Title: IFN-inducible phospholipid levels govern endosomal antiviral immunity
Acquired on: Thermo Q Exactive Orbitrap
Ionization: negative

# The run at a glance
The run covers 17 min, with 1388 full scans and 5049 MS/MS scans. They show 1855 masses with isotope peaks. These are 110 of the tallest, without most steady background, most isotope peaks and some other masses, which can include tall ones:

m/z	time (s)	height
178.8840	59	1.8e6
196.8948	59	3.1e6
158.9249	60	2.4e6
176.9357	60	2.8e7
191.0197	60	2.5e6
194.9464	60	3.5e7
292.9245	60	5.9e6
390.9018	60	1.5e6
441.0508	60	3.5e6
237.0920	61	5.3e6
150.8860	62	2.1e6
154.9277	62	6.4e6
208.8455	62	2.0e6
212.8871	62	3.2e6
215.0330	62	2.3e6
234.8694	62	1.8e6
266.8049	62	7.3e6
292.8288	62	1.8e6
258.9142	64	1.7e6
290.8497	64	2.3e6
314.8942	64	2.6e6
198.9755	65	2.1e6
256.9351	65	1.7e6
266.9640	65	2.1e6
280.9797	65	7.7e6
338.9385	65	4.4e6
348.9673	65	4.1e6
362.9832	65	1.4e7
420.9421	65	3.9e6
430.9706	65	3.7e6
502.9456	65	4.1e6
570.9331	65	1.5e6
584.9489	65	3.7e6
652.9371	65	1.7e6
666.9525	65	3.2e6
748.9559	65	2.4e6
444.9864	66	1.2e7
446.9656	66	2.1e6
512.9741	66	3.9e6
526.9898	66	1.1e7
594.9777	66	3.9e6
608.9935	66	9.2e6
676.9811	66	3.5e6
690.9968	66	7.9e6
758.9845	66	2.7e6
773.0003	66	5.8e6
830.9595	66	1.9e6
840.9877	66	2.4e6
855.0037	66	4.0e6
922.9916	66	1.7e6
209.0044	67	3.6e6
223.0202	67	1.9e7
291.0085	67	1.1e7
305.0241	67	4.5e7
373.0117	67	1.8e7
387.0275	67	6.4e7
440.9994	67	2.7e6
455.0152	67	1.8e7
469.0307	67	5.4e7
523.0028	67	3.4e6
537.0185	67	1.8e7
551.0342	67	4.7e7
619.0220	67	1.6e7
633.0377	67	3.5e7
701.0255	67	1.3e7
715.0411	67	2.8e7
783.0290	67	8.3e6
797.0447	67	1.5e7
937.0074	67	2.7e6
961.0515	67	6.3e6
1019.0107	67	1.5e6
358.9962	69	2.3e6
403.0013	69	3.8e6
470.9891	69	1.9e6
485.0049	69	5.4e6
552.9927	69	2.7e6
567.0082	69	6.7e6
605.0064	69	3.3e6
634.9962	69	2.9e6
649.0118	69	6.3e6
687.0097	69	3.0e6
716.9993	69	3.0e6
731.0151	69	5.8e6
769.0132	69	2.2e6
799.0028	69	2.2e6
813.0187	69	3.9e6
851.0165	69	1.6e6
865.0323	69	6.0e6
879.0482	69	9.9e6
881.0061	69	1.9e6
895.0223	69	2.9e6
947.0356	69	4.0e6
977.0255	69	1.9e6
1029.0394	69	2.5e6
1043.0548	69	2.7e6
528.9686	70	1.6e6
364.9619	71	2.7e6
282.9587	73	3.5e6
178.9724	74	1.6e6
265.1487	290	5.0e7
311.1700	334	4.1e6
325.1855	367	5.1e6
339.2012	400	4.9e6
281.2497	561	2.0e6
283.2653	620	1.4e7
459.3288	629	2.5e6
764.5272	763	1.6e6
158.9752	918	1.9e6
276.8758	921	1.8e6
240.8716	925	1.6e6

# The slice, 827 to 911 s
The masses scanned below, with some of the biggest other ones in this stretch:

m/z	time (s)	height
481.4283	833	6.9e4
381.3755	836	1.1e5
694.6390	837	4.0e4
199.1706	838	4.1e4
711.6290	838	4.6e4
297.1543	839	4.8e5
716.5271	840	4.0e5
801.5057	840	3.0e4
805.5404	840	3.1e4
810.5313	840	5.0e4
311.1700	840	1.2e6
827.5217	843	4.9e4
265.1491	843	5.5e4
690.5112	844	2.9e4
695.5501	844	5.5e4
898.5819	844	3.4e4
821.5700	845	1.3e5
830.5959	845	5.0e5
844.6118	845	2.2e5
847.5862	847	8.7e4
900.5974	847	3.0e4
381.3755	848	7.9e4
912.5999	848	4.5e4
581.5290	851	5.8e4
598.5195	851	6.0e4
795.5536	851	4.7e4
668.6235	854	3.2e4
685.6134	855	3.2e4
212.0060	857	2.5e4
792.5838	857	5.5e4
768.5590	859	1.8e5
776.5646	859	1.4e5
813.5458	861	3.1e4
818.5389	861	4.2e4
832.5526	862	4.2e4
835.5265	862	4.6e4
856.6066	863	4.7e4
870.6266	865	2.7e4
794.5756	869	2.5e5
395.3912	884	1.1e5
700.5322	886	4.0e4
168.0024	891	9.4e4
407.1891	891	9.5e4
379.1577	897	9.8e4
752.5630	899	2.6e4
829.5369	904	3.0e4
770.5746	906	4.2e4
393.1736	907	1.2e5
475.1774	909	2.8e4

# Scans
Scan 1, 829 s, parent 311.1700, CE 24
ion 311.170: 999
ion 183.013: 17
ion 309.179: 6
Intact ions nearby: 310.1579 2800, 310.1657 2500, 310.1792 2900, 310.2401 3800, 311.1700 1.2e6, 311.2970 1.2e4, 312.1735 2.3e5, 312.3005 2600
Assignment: C17H27O3S-; most likely C17H28O3S as [M-H]-. No structure assigned. Confidence 0.91. Class: Benzene and substituted derivatives. This scan alone may not settle the call.
Assigned peaks:
  311.170: C17H27O3S- precursor
  183.013: C8H7O3S-

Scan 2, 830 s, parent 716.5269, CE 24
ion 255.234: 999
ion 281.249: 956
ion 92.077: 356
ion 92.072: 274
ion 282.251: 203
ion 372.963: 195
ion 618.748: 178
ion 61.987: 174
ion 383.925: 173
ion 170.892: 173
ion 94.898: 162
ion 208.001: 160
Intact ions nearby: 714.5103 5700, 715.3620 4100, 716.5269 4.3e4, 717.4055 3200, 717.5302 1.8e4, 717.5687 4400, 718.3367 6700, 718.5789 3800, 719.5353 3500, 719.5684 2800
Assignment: Ion formula C39H75NO8P-; adduct and structure open. Confidence 0.99. Class: Glycerophospholipids.
Assigned peaks:
  281.249: C18H33O2-
  255.234: C16H31O2-
  208.001: C5H7NO6P-
  92.072: C3H10NO2-

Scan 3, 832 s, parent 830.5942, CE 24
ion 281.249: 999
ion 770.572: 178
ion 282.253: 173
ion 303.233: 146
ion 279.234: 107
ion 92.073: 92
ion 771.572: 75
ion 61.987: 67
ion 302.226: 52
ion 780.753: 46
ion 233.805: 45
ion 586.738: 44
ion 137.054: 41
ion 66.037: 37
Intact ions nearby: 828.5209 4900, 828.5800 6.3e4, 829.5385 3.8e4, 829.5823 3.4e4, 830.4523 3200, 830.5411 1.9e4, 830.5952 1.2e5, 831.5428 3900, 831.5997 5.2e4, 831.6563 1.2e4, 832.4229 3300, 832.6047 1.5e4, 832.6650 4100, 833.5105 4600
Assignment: Level 3: PC 18:1_18:1 | C44H84NO8P | [M+HCOO]-.
Assigned peaks:
  770.572: C43H81NO8P-
  303.233: C20H31O2-
  281.249: C18H33O2-
  279.234: C18H31O2-

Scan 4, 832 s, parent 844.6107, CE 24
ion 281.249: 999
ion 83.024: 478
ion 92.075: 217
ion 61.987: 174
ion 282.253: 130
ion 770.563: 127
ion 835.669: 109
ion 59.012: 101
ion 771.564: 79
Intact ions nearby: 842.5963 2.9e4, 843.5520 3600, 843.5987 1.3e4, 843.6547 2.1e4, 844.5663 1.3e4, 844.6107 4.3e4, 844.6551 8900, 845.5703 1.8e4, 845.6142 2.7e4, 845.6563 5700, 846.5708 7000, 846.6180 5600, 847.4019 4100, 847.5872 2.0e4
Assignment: Ion formula C46H87NO10P-; adduct and structure open.

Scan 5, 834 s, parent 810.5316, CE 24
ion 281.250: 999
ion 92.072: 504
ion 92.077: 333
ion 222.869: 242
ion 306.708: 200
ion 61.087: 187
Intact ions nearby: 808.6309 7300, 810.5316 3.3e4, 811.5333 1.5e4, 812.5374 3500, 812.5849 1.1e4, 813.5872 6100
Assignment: Ion formula probably C42H78NNaO10P-. Another ion of the same compound would help confirm this. Confidence 0.79.
Assigned peaks:
  281.250: C18H33O2-
  92.072: C3H10NO2-

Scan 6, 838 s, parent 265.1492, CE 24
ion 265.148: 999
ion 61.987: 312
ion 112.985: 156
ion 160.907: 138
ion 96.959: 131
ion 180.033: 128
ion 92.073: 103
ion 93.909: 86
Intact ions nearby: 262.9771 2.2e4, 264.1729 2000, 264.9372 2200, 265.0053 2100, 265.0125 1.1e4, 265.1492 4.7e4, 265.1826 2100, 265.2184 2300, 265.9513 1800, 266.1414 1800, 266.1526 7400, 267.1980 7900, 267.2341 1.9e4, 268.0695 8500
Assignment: Ion formula C12H25O4S-; adduct and structure open. This scan alone may not settle the call.

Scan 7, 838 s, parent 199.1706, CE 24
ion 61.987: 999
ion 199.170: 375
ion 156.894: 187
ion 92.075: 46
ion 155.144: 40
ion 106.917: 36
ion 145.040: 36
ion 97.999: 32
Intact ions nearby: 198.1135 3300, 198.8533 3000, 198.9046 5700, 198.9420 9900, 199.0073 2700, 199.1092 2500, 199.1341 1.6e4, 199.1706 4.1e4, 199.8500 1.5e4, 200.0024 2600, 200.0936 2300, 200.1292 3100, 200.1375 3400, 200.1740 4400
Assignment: Reads as inorganic or metal-containing ion. Confidence 0.80. The spectrum may be mixed.

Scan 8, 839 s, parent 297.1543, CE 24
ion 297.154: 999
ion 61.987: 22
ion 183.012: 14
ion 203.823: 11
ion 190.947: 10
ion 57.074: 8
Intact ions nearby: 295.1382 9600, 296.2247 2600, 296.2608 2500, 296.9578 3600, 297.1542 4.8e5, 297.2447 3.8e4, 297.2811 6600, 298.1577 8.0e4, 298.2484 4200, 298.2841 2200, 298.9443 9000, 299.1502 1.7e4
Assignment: Ion formula C16H25O3S-; adduct and structure open. This scan alone may not settle the call.

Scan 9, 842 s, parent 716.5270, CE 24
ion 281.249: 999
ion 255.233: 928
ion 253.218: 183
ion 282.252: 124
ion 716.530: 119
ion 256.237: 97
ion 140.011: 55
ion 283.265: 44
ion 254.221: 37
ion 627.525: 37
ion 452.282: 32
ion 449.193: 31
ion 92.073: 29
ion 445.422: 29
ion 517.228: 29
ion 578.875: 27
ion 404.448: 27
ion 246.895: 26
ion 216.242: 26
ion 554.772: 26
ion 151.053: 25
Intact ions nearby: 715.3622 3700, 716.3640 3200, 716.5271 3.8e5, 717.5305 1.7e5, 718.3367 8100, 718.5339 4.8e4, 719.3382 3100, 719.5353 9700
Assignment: The fragments point to phosphatidylethanolamine: PE 16:0_18:1, C39H76NO8P, [M-H]-.
Assigned peaks:
  716.530: C39H75NO8P- precursor
  283.265: C18H35O2-
  281.249: C18H33O2-
  255.233: C16H31O2-
  253.218: C16H29O2-
  140.011: C2H7NO4P-

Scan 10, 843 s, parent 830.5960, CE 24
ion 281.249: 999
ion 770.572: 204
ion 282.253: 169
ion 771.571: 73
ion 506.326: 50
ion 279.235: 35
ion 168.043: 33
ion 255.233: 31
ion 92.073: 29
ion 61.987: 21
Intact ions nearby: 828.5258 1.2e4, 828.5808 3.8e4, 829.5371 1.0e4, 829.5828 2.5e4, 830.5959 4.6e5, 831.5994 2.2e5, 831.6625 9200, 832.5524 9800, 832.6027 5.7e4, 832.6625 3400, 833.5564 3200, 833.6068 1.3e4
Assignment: Comes out with scan 4, and together they fit one molecule, C44H84NO8P, as [M+CH3COO]- there and [M+HCOO]- here. Lipid: PC 18:1_18:1 (C44H84NO8P, [M+HCOO]-).
Assigned peaks:
  770.572: C43H81NO8P-
  506.326: C25H49NO7P-
  281.249: C18H33O2-

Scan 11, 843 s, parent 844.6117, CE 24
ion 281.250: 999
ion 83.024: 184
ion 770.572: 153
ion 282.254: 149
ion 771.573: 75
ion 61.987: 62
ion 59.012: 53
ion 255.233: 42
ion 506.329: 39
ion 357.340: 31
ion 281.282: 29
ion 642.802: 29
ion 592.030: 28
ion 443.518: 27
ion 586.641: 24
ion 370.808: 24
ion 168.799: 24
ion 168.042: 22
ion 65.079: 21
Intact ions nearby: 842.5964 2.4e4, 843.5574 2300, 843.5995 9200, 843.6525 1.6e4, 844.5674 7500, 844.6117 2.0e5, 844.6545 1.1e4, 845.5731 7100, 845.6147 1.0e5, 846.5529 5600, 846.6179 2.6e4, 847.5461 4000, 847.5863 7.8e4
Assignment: The fragments point to phosphatidylcholine: PC 18:1_18:1, C44H84NO8P, [M+CH3COO]-.
Assigned peaks:
  770.572: C43H81NO8P-
  281.250: C18H33O2-
  255.233: C16H31O2-

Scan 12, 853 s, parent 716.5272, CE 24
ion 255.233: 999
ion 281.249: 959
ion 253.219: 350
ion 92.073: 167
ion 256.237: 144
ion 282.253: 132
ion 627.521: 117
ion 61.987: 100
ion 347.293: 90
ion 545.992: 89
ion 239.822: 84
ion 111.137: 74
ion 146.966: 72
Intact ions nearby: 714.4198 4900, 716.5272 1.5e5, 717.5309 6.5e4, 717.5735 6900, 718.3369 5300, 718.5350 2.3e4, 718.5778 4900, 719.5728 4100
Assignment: Ion formula C39H75NO8P-; adduct and structure open. Confidence 1.00.
Assigned peaks:
  281.249: C18H33O2-
  255.233: C16H31O2-
  92.073: C3H10NO2-

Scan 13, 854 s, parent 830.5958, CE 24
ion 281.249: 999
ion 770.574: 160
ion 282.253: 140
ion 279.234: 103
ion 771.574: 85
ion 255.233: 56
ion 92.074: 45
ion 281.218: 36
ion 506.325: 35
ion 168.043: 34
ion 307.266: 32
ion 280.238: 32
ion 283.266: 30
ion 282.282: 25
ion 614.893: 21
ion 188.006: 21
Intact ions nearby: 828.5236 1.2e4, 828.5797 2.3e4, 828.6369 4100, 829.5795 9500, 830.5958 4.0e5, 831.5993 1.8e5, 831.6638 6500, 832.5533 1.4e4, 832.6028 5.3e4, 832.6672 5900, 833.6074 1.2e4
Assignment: Elutes with scan 11, and the two masses fit one molecule, C44H84NO8P, as [M+CH3COO]- there and [M+HCOO]- here. Lipid: PC 18:1_18:1 (C44H84NO8P, [M+HCOO]-). Double-bond positions are not determined.
Assigned peaks:
  281.249: C18H33O2-
  279.234: C18H31O2-
  255.233: C16H31O2-

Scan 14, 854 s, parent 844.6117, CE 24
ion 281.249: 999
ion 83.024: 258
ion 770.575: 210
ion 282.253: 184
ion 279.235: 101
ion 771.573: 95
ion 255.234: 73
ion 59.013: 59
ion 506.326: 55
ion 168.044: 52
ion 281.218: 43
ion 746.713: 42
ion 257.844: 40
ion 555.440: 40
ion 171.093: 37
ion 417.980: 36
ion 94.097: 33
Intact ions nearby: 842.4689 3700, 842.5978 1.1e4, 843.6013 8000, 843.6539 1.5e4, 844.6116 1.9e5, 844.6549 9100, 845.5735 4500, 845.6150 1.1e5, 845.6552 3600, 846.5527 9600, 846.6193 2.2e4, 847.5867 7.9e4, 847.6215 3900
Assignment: PC 18:1_18:1, C44H84NO8P, [M+CH3COO]-; phosphatidylcholine by its class-specific fragments. Chain lengths come from the fragments; sn-positions and double-bond positions are open.
Assigned peaks:
  506.326: C25H49NO7P-
  281.249: C18H33O2-
  255.234: C16H31O2-
  168.044: C4H11NO4P-

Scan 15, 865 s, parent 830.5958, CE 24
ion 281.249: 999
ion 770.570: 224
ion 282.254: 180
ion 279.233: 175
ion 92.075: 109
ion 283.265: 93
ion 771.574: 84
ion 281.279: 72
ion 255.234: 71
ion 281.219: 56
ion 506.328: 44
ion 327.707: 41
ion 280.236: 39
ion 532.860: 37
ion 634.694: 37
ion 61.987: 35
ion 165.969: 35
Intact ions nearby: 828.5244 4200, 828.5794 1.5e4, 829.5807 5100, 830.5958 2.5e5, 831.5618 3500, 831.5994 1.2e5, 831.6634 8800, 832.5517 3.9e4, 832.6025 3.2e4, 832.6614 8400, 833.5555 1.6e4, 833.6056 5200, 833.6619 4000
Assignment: This mass peaks at the same time as that of scan 11, and the two masses fit one molecule, C44H84NO8P, as [M+CH3COO]- there and [M+HCOO]- here. phosphatidylcholine; PC 18:1_18:1; C44H84NO8P; [M+HCOO]-.
Assigned peaks:
  770.570: C43H81NO8P-
  283.265: C18H35O2-
  281.249: C18H33O2-
  279.233: C18H31O2-
  255.234: C16H31O2-

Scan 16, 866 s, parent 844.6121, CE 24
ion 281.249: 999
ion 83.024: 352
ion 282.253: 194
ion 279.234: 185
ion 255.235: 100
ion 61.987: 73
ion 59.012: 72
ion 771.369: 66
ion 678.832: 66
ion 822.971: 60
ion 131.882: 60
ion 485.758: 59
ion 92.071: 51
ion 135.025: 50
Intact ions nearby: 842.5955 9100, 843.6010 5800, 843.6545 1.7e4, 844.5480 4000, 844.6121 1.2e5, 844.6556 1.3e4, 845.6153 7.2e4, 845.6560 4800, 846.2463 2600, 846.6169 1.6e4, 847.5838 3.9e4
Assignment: C46H87NO10P-; most likely C45H86NO8P as [M+HCOO]-. No structure assigned. Confidence 0.92. Class: Glycerophospholipids.
Assigned peaks:
  281.249: C18H33O2-
  279.234: C18H31O2-

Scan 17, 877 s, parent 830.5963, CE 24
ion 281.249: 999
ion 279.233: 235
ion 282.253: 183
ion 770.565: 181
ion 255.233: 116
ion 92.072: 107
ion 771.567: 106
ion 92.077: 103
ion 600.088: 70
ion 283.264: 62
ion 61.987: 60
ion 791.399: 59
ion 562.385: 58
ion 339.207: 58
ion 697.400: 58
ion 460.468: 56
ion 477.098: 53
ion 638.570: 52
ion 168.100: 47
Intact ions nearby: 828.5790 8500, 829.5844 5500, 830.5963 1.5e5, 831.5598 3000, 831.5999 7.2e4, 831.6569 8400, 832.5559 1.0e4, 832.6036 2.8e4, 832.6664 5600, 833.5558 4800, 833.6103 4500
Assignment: This mass peaks at the same time as that of scan 11, and together they fit one molecule, C44H84NO8P, as [M+CH3COO]- there and [M+HCOO]- here. Probably PC 36:2, C44H84NO8P, as [M+HCOO]-. This scan alone may not settle the call. Confidence 0.70.
Assigned peaks:
  283.264: C18H35O2-
  281.249: C18H33O2-
  279.233: C18H31O2-
  255.233: C16H31O2-
  92.072: C3H10NO2-

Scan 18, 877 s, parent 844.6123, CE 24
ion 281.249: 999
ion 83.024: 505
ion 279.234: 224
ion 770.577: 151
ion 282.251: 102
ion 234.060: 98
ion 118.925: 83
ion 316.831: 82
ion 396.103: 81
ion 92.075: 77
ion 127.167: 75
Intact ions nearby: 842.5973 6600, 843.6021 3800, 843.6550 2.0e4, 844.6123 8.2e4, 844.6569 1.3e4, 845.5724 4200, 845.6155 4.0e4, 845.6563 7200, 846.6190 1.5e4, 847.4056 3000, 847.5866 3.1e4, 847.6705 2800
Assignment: C46H87NO10P-; most likely C45H86NO8P as [M+HCOO]-. No structure assigned. Confidence 0.92.
Assigned peaks:
  281.249: C18H33O2-

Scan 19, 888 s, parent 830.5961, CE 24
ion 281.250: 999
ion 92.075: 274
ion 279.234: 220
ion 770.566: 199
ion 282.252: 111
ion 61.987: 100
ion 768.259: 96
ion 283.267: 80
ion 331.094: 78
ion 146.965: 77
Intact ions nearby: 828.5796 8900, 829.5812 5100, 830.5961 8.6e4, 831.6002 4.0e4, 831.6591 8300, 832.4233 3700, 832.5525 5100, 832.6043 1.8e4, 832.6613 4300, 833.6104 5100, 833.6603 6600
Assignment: This mass peaks at the same time as that of scan 11, and together they fit one molecule, C44H84NO8P, as [M+CH3COO]- there and [M+HCOO]- here. That would make the ion C45H85NO10P-.
Assigned peaks:
  281.250: C18H33O2-

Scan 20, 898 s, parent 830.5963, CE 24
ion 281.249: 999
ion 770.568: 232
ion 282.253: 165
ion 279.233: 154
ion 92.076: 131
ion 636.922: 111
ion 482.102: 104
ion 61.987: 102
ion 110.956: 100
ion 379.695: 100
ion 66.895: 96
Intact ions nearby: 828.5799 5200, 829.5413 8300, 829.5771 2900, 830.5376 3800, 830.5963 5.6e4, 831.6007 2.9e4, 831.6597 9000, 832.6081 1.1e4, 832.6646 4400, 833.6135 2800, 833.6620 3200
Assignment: This mass peaks at the same time as that of scan 11, and the two masses fit one molecule, C44H84NO8P, as [M+CH3COO]- there and [M+HCOO]- here. The fragments point to phosphatidylcholine: PC 18:1_18:1, C44H84NO8P, [M+HCOO]-. Double-bond positions are not determined.
Assigned peaks:
  281.249: C18H33O2-
  279.233: C18H31O2-

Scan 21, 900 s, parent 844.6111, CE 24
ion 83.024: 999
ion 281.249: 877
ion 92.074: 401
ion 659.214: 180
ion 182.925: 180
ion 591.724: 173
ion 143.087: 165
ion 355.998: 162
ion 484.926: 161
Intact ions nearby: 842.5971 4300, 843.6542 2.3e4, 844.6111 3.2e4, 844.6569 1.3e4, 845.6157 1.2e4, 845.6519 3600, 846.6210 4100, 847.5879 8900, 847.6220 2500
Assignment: Ion formula probably C46H87NO10P-.

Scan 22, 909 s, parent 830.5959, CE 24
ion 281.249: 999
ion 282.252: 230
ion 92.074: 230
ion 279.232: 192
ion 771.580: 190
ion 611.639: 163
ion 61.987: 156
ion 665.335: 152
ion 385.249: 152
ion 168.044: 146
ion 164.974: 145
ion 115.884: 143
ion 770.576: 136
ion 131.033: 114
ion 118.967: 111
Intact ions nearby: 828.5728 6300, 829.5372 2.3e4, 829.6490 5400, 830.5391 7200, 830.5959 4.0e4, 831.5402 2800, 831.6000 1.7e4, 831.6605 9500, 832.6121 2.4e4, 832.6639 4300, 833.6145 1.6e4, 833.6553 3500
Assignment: This mass peaks at the same time as that of scan 11, and the two masses fit one molecule, C44H84NO8P, as [M+CH3COO]- there and [M+HCOO]- here. That would make the ion C45H85NO10P-.
Assigned peaks:
  771.580: C43H82NO8P-•
  611.639: C43H81N-•
  281.249: C18H33O2-
  279.232: C18H31O2-
  168.044: C4H11NO4P-

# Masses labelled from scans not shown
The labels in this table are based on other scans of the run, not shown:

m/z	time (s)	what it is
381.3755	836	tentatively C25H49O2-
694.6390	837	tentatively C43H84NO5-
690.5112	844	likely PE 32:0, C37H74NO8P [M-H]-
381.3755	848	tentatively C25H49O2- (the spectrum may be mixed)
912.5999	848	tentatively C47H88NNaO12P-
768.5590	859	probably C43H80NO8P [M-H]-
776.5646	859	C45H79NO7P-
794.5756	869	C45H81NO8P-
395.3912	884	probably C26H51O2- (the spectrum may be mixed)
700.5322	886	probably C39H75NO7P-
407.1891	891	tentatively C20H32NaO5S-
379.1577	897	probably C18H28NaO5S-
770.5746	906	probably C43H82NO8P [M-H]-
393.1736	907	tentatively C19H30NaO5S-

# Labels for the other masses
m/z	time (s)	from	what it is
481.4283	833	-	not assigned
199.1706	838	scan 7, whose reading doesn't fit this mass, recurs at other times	not assigned (perhaps background, or a peak's tail)
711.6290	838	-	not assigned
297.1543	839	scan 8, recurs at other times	probably C16H25O3S- (perhaps background, or a peak's tail)
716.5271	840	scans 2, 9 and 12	PE 16:0_18:1, C39H76NO8P [M-H]-
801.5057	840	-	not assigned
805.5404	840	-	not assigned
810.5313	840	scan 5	tentatively C42H78NNaO10P-
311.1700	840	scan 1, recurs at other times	probably C17H28O3S [M-H]- (perhaps background, or a peak's tail)
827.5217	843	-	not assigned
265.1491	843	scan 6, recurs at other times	probably C12H25O4S- (perhaps background, or a peak's tail)
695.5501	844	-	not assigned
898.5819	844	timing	probably [M+HCOO+HCOONa]- of the molecule that gives 830.5959 (PC 18:1_18:1)
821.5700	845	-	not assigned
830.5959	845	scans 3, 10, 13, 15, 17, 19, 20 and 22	PC 18:1_18:1, C44H84NO8P [M+HCOO]-
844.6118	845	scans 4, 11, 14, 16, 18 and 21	PC 18:1_18:1, C44H84NO8P [M+CH3COO]-
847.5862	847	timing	probably [M+NO3]- of the molecule that gives 830.5959 (PC 18:1_18:1)
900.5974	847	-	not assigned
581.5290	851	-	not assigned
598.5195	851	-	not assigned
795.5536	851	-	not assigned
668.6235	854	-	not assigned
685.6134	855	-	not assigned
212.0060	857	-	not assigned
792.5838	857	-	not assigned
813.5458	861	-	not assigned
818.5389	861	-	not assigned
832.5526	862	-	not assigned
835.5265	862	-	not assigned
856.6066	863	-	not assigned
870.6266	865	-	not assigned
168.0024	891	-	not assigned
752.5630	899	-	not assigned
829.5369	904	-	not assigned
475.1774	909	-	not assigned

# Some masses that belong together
- At 845 s, 3 masses probably come from one molecule, PC 18:1_18:1 (C44H84NO8P): 830.5959 [M+HCOO]-, 847.5862 [M+NO3]- and 898.5819 [M+HCOO+HCOONa]-.